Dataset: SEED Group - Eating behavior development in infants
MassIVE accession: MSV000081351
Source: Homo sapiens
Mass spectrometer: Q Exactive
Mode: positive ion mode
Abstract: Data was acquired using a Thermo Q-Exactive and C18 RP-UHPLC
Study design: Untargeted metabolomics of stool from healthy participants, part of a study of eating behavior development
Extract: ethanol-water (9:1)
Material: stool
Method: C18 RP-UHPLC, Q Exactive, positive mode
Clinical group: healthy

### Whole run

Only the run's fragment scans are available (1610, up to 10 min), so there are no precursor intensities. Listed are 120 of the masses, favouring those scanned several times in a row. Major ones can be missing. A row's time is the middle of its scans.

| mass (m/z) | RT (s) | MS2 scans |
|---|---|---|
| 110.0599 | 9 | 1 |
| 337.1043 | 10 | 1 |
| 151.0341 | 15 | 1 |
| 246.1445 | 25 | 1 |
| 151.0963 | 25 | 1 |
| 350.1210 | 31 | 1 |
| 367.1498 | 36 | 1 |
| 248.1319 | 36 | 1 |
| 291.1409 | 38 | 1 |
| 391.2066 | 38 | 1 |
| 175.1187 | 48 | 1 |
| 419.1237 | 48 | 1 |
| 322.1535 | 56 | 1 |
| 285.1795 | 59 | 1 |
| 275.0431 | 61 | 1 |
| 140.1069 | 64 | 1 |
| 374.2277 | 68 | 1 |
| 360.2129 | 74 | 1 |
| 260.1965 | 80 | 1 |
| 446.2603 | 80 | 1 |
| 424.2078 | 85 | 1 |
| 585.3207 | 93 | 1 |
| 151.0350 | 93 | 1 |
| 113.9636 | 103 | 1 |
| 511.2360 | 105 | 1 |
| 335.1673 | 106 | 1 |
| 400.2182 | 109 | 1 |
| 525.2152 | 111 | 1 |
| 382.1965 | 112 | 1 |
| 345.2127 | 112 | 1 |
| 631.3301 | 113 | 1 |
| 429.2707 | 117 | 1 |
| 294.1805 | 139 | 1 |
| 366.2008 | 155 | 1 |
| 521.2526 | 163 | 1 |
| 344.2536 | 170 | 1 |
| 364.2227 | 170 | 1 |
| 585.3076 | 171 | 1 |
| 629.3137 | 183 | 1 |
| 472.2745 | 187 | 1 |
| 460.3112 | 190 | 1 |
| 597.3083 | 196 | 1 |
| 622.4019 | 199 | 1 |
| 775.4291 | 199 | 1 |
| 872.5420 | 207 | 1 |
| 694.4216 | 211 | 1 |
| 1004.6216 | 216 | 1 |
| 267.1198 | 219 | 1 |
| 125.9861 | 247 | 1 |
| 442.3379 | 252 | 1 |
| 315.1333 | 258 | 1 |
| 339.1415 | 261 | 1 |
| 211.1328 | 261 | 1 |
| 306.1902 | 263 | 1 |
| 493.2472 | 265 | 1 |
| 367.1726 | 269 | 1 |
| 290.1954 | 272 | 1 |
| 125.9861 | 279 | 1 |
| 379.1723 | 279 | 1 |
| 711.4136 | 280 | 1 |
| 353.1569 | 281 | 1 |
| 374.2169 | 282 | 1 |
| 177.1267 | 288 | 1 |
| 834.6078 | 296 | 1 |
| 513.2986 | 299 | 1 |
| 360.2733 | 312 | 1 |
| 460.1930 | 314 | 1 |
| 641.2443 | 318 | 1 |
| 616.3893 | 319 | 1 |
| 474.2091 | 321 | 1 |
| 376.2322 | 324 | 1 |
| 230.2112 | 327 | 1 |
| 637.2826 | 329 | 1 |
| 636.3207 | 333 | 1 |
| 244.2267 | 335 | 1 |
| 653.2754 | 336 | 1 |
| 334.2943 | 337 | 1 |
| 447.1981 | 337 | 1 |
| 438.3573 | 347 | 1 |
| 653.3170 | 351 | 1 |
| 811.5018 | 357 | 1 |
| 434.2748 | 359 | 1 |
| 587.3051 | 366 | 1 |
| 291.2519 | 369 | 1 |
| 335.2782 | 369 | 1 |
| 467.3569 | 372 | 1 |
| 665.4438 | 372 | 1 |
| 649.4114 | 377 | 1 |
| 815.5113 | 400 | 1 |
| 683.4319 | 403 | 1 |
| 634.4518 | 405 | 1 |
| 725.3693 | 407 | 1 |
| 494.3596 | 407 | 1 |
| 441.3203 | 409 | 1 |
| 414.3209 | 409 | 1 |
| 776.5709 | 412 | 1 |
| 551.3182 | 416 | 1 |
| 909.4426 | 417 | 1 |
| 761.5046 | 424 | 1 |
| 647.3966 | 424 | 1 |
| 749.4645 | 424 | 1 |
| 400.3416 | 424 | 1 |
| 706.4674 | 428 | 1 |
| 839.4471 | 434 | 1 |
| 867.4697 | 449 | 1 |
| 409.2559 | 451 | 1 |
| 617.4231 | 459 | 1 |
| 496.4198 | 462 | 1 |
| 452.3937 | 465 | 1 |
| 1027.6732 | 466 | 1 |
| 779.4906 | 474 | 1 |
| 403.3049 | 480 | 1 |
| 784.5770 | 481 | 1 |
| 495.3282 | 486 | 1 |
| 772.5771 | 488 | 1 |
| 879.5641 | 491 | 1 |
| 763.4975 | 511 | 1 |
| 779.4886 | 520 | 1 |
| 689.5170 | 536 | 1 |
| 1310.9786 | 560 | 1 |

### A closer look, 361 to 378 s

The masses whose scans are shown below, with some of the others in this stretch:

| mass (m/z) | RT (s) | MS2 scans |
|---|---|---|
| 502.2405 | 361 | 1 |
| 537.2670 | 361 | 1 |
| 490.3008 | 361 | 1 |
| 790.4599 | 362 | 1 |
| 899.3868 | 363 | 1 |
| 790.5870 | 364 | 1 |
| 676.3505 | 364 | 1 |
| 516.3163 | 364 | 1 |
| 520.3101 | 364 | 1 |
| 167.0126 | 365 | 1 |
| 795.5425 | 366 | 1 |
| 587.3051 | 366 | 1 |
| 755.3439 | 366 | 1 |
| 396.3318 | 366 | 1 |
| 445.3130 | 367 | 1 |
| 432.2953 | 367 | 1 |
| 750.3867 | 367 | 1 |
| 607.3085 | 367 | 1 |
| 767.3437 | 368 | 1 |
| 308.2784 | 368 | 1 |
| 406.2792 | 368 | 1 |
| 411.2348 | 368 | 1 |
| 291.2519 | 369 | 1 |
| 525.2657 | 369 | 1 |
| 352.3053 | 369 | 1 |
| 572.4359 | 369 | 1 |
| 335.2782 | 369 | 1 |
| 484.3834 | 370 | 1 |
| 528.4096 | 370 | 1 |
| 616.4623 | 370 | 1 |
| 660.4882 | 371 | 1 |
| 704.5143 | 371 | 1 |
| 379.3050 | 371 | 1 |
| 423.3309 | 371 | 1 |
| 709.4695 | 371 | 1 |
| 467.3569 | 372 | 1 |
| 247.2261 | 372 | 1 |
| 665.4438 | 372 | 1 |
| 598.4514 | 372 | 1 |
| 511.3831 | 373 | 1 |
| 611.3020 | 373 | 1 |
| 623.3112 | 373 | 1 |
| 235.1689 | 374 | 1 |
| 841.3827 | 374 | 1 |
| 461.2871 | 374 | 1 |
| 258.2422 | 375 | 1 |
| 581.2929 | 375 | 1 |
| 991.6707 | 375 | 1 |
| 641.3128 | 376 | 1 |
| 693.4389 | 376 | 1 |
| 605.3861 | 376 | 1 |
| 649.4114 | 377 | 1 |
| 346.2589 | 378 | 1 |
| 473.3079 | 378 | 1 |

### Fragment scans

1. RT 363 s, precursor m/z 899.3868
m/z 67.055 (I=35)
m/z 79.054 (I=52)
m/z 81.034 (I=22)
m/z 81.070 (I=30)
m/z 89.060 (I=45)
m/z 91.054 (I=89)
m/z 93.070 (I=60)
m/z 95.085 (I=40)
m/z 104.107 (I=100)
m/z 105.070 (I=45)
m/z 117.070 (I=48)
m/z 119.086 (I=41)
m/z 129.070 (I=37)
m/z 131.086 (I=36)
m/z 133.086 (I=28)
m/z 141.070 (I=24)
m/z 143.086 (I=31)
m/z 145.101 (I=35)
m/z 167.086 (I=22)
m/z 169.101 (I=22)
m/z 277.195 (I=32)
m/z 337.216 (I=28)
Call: Low-mass fragments fit 117.070 C9H9+, 104.107 C5H14NO+, 93.070 C7H9+, 91.054 C7H7+, 79.054 C6H7+.

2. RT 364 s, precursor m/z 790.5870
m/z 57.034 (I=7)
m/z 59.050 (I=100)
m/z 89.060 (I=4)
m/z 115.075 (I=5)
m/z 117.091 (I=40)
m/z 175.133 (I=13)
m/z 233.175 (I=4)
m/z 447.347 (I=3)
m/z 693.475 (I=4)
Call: Likely CC(O)COC(C)COC(C)COC(C)COC(C)COC(C)COC(C)COC(C)COC(C)COC(C)COC(C)COC(C)COC(C)CO (C39H80O14, [M+NH4]+). Likely class: Organooxygen compounds.
Chance of each structure for C39H80O14 [M+NH4]+:
- 0.77 CC(O)COC(C)COC(C)COC(C)COC(C)COC(C)COC(C)COC(C)COC(C)COC(C)COC(C)COC(C)COC(C)CO
- 0.23 other

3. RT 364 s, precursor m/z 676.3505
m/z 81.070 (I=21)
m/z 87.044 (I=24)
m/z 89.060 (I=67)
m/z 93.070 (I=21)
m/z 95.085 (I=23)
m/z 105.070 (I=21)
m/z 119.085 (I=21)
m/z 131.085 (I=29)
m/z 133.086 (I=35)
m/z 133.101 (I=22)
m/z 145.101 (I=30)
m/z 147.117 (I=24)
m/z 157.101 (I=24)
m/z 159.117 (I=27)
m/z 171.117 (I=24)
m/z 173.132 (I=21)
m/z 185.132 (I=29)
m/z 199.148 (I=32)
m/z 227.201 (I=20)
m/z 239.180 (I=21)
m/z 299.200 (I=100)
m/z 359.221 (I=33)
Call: Low-mass fragments fit 159.117 C12H15+, 157.101 C12H13+, 145.101 C11H13+, 131.085 C10H11+, 89.060 C4H9O2+. Tentative formulas, best first: C32H54NO14+ 0.21; C36H54NO9S+ 0.10.

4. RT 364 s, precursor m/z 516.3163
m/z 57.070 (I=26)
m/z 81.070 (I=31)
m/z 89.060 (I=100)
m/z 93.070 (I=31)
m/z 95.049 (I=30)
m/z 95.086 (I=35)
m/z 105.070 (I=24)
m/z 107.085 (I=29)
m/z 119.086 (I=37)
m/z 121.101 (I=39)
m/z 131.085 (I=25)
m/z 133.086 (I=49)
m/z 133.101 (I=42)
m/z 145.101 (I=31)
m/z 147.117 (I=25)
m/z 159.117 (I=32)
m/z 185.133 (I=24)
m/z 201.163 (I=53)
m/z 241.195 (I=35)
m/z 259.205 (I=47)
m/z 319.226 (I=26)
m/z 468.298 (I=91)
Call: Tentative composition C26H46NO9+.

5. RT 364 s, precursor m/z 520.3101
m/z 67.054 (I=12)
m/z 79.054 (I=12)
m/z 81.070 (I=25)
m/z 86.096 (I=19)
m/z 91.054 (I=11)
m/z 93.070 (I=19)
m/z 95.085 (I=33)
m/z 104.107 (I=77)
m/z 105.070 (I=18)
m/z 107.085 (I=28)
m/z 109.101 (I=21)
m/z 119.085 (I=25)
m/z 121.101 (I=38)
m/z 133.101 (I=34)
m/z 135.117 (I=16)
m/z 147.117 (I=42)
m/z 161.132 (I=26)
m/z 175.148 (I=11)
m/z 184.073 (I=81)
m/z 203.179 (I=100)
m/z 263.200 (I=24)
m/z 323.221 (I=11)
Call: Low-mass fragments fit 147.117 C11H15+, 121.101 C9H13+, 107.085 C8H11+, 104.107 C5H14NO+, 95.085 C7H11+. Tentative formulas, best first: C29H46NO5S+ 0.11.

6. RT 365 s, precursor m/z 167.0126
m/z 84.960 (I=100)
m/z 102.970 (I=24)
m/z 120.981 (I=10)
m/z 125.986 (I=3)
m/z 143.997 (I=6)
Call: Likely inorganic or metal-containing ion.

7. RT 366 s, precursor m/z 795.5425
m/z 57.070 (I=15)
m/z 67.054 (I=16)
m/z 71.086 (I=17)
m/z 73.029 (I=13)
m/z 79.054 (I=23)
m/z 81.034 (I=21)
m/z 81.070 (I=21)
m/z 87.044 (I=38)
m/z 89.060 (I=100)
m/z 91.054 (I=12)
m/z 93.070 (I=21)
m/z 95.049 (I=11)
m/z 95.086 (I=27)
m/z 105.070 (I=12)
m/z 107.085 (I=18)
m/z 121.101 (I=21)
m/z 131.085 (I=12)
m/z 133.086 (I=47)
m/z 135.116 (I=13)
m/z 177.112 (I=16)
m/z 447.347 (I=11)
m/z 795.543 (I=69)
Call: Comes out with scan 2, and the two masses fit one molecule, C39H80O14, as [M+NH4]+ there and [M+Na]+ here. Tentatively CC(O)COC(C)COC(C)COC(C)COC(C)COC(C)COC(C)COC(C)COC(C)COC(C)COC(C)COC(C)COC(C)CO (C39H80O14, [M+Na]+). Likely class: Organooxygen compounds. Another ion of the same compound would help confirm this.

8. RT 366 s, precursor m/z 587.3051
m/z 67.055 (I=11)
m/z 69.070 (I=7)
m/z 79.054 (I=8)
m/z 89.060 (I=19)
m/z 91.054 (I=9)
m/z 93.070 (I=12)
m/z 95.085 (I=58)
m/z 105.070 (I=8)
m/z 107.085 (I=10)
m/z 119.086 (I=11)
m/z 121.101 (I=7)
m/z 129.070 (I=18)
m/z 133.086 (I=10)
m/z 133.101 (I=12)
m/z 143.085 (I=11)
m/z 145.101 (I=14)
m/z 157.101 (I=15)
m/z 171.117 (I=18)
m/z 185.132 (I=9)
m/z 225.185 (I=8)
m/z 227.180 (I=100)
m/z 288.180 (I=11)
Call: Tentative composition C29H47O12+.

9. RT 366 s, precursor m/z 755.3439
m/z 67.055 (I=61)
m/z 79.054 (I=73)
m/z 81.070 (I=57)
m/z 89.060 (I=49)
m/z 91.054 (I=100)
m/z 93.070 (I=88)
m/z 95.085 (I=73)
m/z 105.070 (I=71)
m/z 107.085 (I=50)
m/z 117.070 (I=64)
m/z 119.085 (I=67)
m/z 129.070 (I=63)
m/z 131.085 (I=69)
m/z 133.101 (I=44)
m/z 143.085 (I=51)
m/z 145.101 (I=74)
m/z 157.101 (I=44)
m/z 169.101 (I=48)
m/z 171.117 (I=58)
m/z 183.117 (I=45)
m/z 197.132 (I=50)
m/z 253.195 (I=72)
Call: Tentative composition C35H56NaO16+. The call may need more than this one scan.

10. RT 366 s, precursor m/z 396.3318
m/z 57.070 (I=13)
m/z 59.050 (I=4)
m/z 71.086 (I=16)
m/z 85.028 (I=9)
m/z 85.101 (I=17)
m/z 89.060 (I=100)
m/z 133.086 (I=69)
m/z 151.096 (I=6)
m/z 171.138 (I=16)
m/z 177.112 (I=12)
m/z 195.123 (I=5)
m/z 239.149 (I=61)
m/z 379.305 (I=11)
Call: Neutral losses: NH3 to 379.305. Assigned ions: 239.149 C10H23O6+, 171.138 C10H19O2+, 89.060 C4H9O2+, 85.101 C6H13+, 71.086 C5H11+, 57.070 C4H9+. [M+NH4]+ of C20H42O6; a weak lead is 2-[2-[2-[2-(2-decoxyethoxy)ethoxy]ethoxy]ethoxy]ethanol, CCCCCCCCCCOCCOCCOCCOCCOCCO or something close to it. Likely class: Organooxygen compounds.

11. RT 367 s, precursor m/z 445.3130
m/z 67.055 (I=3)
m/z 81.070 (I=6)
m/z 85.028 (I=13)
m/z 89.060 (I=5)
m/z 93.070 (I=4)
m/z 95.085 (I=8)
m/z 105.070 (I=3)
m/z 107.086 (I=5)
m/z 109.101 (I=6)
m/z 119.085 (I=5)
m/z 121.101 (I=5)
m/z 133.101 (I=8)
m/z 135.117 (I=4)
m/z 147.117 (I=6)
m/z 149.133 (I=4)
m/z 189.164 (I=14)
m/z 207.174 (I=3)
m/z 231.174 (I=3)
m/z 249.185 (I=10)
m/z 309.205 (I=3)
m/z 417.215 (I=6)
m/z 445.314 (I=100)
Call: Ion C22H46NaO7+, likely [M+Na]+ of C22H46O7; structure open. Likely class: Organooxygen compounds. Another ion of the same compound would help confirm this.

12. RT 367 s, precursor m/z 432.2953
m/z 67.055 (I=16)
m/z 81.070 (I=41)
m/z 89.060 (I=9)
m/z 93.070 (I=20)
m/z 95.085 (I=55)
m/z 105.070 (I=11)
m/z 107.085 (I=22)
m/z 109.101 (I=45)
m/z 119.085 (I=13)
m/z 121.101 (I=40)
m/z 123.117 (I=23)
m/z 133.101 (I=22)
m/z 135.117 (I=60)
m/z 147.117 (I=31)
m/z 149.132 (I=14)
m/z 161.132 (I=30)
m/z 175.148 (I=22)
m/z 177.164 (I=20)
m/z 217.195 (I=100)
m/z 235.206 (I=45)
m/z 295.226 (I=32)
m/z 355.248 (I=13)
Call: Ion C22H42NO7+, likely [M+NH4]+ of C22H38O7; structure open.

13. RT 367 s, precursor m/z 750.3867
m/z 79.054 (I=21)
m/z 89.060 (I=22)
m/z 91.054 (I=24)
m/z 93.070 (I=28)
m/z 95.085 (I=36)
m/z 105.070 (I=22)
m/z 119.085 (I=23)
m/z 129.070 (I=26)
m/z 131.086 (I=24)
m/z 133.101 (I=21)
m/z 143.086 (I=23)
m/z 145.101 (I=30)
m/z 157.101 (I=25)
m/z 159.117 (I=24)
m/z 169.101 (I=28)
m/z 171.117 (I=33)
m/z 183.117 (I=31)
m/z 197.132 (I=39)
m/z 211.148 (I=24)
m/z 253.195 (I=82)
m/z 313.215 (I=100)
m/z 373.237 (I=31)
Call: Low-mass fragments fit 171.117 C13H15+, 169.101 C13H13+, 145.101 C11H13+, 95.085 C7H11+, 93.070 C7H9+. Tentative formulas, best first: C35H60NO16+ 0.26.

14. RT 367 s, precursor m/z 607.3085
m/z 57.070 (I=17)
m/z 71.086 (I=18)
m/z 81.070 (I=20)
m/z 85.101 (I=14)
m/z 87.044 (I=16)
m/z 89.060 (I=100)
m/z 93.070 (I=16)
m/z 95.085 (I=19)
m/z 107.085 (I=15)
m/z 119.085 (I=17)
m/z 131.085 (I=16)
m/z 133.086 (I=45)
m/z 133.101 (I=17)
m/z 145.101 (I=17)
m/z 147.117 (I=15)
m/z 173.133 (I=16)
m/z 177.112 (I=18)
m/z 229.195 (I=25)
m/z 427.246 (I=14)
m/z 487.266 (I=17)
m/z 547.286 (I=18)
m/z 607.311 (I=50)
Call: Neutral losses: C2H4O2 to 547.286, C6H12O6 to 427.246. Ion C30H48NaO11+, likely [M+Na]+ of C30H48O11; structure open. Another ion of the same compound would help confirm this.

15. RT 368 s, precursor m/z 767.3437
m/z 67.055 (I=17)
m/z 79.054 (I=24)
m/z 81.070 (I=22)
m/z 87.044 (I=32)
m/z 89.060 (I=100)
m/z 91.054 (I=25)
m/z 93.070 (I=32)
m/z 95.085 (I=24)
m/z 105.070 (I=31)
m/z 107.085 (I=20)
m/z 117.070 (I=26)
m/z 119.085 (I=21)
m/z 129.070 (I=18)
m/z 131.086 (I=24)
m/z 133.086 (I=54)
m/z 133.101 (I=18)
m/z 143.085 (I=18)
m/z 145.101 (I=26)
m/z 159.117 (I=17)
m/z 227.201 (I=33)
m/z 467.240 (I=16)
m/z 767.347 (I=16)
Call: Tentative composition C36H56NaO16+. Another ion of the same compound would help confirm this.

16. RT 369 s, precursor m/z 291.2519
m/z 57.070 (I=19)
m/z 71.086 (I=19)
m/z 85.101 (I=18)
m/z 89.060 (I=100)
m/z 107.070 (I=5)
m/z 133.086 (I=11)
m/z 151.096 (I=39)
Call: Assigned ions: 151.096 C6H15O4+, 107.070 C4H11O3+, 85.101 C6H13+, 71.086 C5H11+, 57.070 C4H9+. [M+H]+ of C16H34O4; a weak lead is 2-[2-(2-decoxyethoxy)ethoxy]ethanol, CCCCCCCCCCOCCOCCOCCO or something close to it. Likely class: Organooxygen compounds.

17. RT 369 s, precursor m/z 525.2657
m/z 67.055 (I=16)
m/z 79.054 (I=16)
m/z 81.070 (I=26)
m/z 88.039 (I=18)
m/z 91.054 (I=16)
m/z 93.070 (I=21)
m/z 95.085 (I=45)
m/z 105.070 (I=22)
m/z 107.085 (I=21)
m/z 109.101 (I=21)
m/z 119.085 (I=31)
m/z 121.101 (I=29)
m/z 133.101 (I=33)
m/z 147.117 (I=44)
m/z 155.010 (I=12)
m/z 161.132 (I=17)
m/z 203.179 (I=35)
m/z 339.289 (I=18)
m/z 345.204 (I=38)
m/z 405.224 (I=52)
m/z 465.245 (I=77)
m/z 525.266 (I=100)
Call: Neutral losses: C2H4O2 to 465.245, C6H12O6 to 345.204. Low-mass fragments fit 147.117 C11H15+, 121.101 C9H13+, 119.085 C9H11+, 95.085 C7H11+, 81.070 C6H9+. Tentative formulas, best first: C22H41N2O12+ 0.14.

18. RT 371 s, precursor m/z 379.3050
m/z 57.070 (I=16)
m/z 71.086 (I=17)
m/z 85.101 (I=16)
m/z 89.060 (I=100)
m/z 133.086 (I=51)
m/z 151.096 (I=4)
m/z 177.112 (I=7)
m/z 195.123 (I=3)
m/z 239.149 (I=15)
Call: Comes out with scan 10, and together they fit one molecule, C20H42O6, as [M+NH4]+ there and [M+H]+ here. [M+H]+ of C20H42O6; a weak lead is 2-[2-[2-[2-(2-decoxyethoxy)ethoxy]ethoxy]ethoxy]ethanol, CCCCCCCCCCOCCOCCOCCOCCOCCO or something close to it.

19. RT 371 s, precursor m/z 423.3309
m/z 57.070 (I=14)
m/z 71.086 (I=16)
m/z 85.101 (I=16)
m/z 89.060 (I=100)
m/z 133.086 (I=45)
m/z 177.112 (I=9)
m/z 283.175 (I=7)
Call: Appears at about the same time as scan 11, and together they fit one molecule, C22H46O7, as [M+Na]+ there and [M+H]+ here. [M+H]+ of C22H46O7; a weak lead is CCCCCCCCCCOCCOCCOCCOCCOCCOCCO or something close to it.

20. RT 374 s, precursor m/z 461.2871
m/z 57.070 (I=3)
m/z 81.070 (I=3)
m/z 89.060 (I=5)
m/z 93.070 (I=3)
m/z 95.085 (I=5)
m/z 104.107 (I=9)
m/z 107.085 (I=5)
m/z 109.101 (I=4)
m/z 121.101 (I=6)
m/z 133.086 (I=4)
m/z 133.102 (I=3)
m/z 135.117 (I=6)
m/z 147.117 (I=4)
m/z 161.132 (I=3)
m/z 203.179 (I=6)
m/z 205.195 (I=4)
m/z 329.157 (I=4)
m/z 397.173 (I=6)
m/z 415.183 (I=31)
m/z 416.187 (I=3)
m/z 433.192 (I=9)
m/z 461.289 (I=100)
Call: Comes out with scan 19, and together they fit one molecule, C22H46O7, as [M+H]+ there and [M+K]+ here. The ion is then C22H46KO7+.

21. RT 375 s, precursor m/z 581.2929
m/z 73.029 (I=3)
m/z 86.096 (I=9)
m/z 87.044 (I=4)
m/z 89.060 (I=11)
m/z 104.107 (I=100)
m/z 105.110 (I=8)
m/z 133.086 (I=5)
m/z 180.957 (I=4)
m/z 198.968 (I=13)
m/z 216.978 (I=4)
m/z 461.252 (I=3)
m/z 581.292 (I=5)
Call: Low-mass fragments fit 104.107 C5H14NO+, 89.060 C4H9O2+, 86.096 C5H12N+.

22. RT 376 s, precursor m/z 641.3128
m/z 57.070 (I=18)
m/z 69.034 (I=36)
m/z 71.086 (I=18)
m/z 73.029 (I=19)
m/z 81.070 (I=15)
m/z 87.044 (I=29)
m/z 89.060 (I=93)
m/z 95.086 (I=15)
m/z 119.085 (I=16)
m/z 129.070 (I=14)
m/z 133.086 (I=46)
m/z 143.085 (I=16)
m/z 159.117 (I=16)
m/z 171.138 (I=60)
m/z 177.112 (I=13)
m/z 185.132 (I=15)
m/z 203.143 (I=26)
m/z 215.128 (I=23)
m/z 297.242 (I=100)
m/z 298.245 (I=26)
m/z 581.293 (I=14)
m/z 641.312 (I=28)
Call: Neutral losses: C2H4O2 to 581.293. Low-mass fragments fit 171.138 C10H19O2+, 89.060 C4H9O2+, 87.044 C4H7O2+, 73.029 C3H5O2+, 69.034 C4H5O+. Tentative formulas, best first: C30H50NaO13+ 0.16.

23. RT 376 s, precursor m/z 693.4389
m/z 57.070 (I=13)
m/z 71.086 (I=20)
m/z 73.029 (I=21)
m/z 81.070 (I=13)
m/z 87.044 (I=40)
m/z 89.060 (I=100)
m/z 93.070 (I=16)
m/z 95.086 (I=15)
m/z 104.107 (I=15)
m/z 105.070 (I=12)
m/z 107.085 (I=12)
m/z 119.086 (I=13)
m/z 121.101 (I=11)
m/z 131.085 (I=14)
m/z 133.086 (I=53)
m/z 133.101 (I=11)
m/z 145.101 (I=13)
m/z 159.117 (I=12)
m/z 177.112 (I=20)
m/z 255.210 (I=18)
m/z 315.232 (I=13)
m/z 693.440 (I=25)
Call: Ion C33H66NaO13+, likely [M+Na]+ of C33H66O13; structure open. Another ion of the same compound would help confirm this.

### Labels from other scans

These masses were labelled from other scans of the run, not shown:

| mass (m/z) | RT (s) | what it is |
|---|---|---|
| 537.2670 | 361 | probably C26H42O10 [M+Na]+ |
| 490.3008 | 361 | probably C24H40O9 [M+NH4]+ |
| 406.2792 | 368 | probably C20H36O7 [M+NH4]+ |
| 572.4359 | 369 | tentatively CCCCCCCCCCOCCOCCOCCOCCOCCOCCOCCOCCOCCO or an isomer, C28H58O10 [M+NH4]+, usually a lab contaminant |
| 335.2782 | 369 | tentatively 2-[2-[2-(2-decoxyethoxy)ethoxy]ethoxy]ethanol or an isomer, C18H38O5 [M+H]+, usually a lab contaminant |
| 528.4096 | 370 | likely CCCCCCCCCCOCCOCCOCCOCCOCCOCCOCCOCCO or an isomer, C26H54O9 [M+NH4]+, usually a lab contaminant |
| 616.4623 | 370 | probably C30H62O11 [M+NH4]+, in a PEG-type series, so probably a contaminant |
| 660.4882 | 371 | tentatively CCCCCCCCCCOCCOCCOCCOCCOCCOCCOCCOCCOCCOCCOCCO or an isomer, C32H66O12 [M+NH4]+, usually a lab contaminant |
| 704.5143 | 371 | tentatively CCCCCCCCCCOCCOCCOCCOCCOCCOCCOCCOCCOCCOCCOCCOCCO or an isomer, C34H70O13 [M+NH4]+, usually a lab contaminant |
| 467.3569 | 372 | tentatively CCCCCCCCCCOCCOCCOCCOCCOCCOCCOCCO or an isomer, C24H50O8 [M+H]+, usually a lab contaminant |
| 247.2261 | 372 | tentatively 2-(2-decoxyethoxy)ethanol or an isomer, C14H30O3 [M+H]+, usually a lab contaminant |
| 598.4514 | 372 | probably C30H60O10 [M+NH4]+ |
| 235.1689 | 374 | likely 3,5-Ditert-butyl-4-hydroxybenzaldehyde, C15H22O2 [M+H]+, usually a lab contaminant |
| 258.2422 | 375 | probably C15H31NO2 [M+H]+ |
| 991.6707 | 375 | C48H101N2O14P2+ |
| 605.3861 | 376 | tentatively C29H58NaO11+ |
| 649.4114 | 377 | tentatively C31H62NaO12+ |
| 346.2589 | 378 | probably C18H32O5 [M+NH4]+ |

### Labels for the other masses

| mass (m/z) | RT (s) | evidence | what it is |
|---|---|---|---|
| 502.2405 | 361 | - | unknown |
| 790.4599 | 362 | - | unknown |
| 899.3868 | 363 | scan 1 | unknown |
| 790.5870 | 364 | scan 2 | likely CC(O)COC(C)COC(C)COC(C)COC(C)COC(C)COC(C)COC(C)COC(C)COC(C)COC(C)COC(C)COC(C)CO, C39H80O14 [M+NH4]+, usually a lab contaminant |
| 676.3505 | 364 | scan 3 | unknown |
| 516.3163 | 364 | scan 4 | tentatively C26H46NO9+ |
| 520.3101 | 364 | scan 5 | unknown |
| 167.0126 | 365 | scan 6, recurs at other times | probably an inorganic or metal-containing ion (perhaps background, or a peak's tail) |
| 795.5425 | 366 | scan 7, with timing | probably [M+Na]+ of the molecule that gives 790.5870 (C39H80O14), usually a lab contaminant |
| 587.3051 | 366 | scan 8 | tentatively C29H47O12+ |
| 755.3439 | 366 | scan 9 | tentatively C35H56NaO16+ |
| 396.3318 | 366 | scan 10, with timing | probably [M+NH4]+ of the molecule that gives 379.3050 (C20H42O6), usually a lab contaminant |
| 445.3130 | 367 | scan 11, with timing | probably [M+Na]+ of the molecule that gives 423.3309 (tentatively CCCCCCCCCCOCCOCCOCCOCCOCCOCCO or an isomer), usually a lab contaminant |
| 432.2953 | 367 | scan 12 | probably C22H38O7 [M+NH4]+ |
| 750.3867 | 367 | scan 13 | unknown |
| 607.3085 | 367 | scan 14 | probably C30H48O11 [M+Na]+ |
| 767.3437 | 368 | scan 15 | tentatively C36H56NaO16+ |
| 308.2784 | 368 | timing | probably [M+NH4]+ of the molecule that gives 291.2519 (tentatively 2-[2-(2-decoxyethoxy)ethoxy]ethanol or an isomer), usually a lab contaminant |
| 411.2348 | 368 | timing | probably [M+Na]+ of the molecule that gives 406.2792 (C20H36O7) |
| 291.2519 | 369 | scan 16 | tentatively 2-[2-(2-decoxyethoxy)ethoxy]ethanol or an isomer, C16H34O4 [M+H]+, usually a lab contaminant |
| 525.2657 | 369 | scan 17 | unknown |
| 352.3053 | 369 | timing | probably [M+NH4]+ of the molecule that gives 335.2782 (C18H38O5), usually a lab contaminant |
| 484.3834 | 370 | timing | probably [M+NH4]+ of the molecule that gives 467.3569 (tentatively CCCCCCCCCCOCCOCCOCCOCCOCCOCCOCCO or an isomer), usually a lab contaminant |
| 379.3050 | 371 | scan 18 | tentatively 2-[2-[2-[2-(2-decoxyethoxy)ethoxy]ethoxy]ethoxy]ethanol or an isomer, C20H42O6 [M+H]+, usually a lab contaminant |
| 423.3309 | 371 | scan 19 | tentatively CCCCCCCCCCOCCOCCOCCOCCOCCOCCO or an isomer, C22H46O7 [M+H]+, usually a lab contaminant |
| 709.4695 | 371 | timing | probably [M+Na]+ of the molecule that gives 704.5143 (C34H70O13), usually a lab contaminant |
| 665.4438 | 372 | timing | probably [M+Na]+ of the molecule that gives 660.4882 (tentatively CCCCCCCCCCOCCOCCOCCOCCOCCOCCOCCOCCOCCOCCOCCO or an isomer), usually a lab contaminant |
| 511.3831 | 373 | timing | probably [M+H]+ of the molecule that gives 528.4096 (likely CCCCCCCCCCOCCOCCOCCOCCOCCOCCOCCOCCO or an isomer), usually a lab contaminant |
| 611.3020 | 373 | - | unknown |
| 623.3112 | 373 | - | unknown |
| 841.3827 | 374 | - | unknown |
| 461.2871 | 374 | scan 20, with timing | probably [M+K]+ of the molecule that gives 423.3309 (tentatively CCCCCCCCCCOCCOCCOCCOCCOCCOCCO or an isomer), usually a lab contaminant |
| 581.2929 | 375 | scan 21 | unknown |
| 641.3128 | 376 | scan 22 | unknown |
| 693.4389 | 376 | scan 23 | probably C33H66O13 [M+Na]+ |
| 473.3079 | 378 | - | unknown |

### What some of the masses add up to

- At 364 s, 2 masses probably come from one molecule, likely CC(O)COC(C)COC(C)COC(C)COC(C)COC(C)COC(C)COC(C)COC(C)COC(C)COC(C)COC(C)COC(C)CO (C39H80O14), usually a lab contaminant: 790.5870 [M+NH4]+ and 795.5425 [M+Na]+.
- At 368 s, 2 masses probably come from one molecule, C20H36O7: 406.2792 [M+NH4]+ and 411.2348 [M+Na]+.
- At 369 s, 2 masses probably come from one molecule, tentatively 2-[2-(2-decoxyethoxy)ethoxy]ethanol or an isomer (C16H34O4), usually a lab contaminant: 291.2519 [M+H]+ and 308.2784 [M+NH4]+.
- At 369 s, 2 masses probably come from one molecule, tentatively 2-[2-[2-(2-decoxyethoxy)ethoxy]ethoxy]ethanol or an isomer (C18H38O5), usually a lab contaminant: 335.2782 [M+H]+ and 352.3053 [M+NH4]+.
- At 370 s, 2 masses probably come from one molecule, likely CCCCCCCCCCOCCOCCOCCOCCOCCOCCOCCOCCO or an isomer (C26H54O9), usually a lab contaminant: 528.4096 [M+NH4]+ and 511.3831 [M+H]+.
- At 371 s, 2 masses probably come from one molecule, tentatively CCCCCCCCCCOCCOCCOCCOCCOCCOCCOCCOCCOCCOCCOCCO or an isomer (C32H66O12), usually a lab contaminant: 660.4882 [M+NH4]+ and 665.4438 [M+Na]+.
- At 371 s, 2 masses probably come from one molecule, tentatively CCCCCCCCCCOCCOCCOCCOCCOCCOCCOCCOCCOCCOCCOCCOCCO or an isomer (C34H70O13), usually a lab contaminant: 704.5143 [M+NH4]+ and 709.4695 [M+Na]+.
- At 371 s, 2 masses probably come from one molecule, tentatively 2-[2-[2-[2-(2-decoxyethoxy)ethoxy]ethoxy]ethoxy]ethanol or an isomer (C20H42O6), usually a lab contaminant: 379.3050 [M+H]+ and 396.3318 [M+NH4]+.
- At 371 s, 3 masses probably come from one molecule, tentatively CCCCCCCCCCOCCOCCOCCOCCOCCOCCO or an isomer (C22H46O7), usually a lab contaminant: 423.3309 [M+H]+, 445.3130 [M+Na]+ and 461.2871 [M+K]+.
- At 372 s, 2 masses probably come from one molecule, tentatively CCCCCCCCCCOCCOCCOCCOCCOCCOCCOCCO or an isomer (C24H50O8), usually a lab contaminant: 467.3569 [M+H]+ and 484.3834 [M+NH4]+.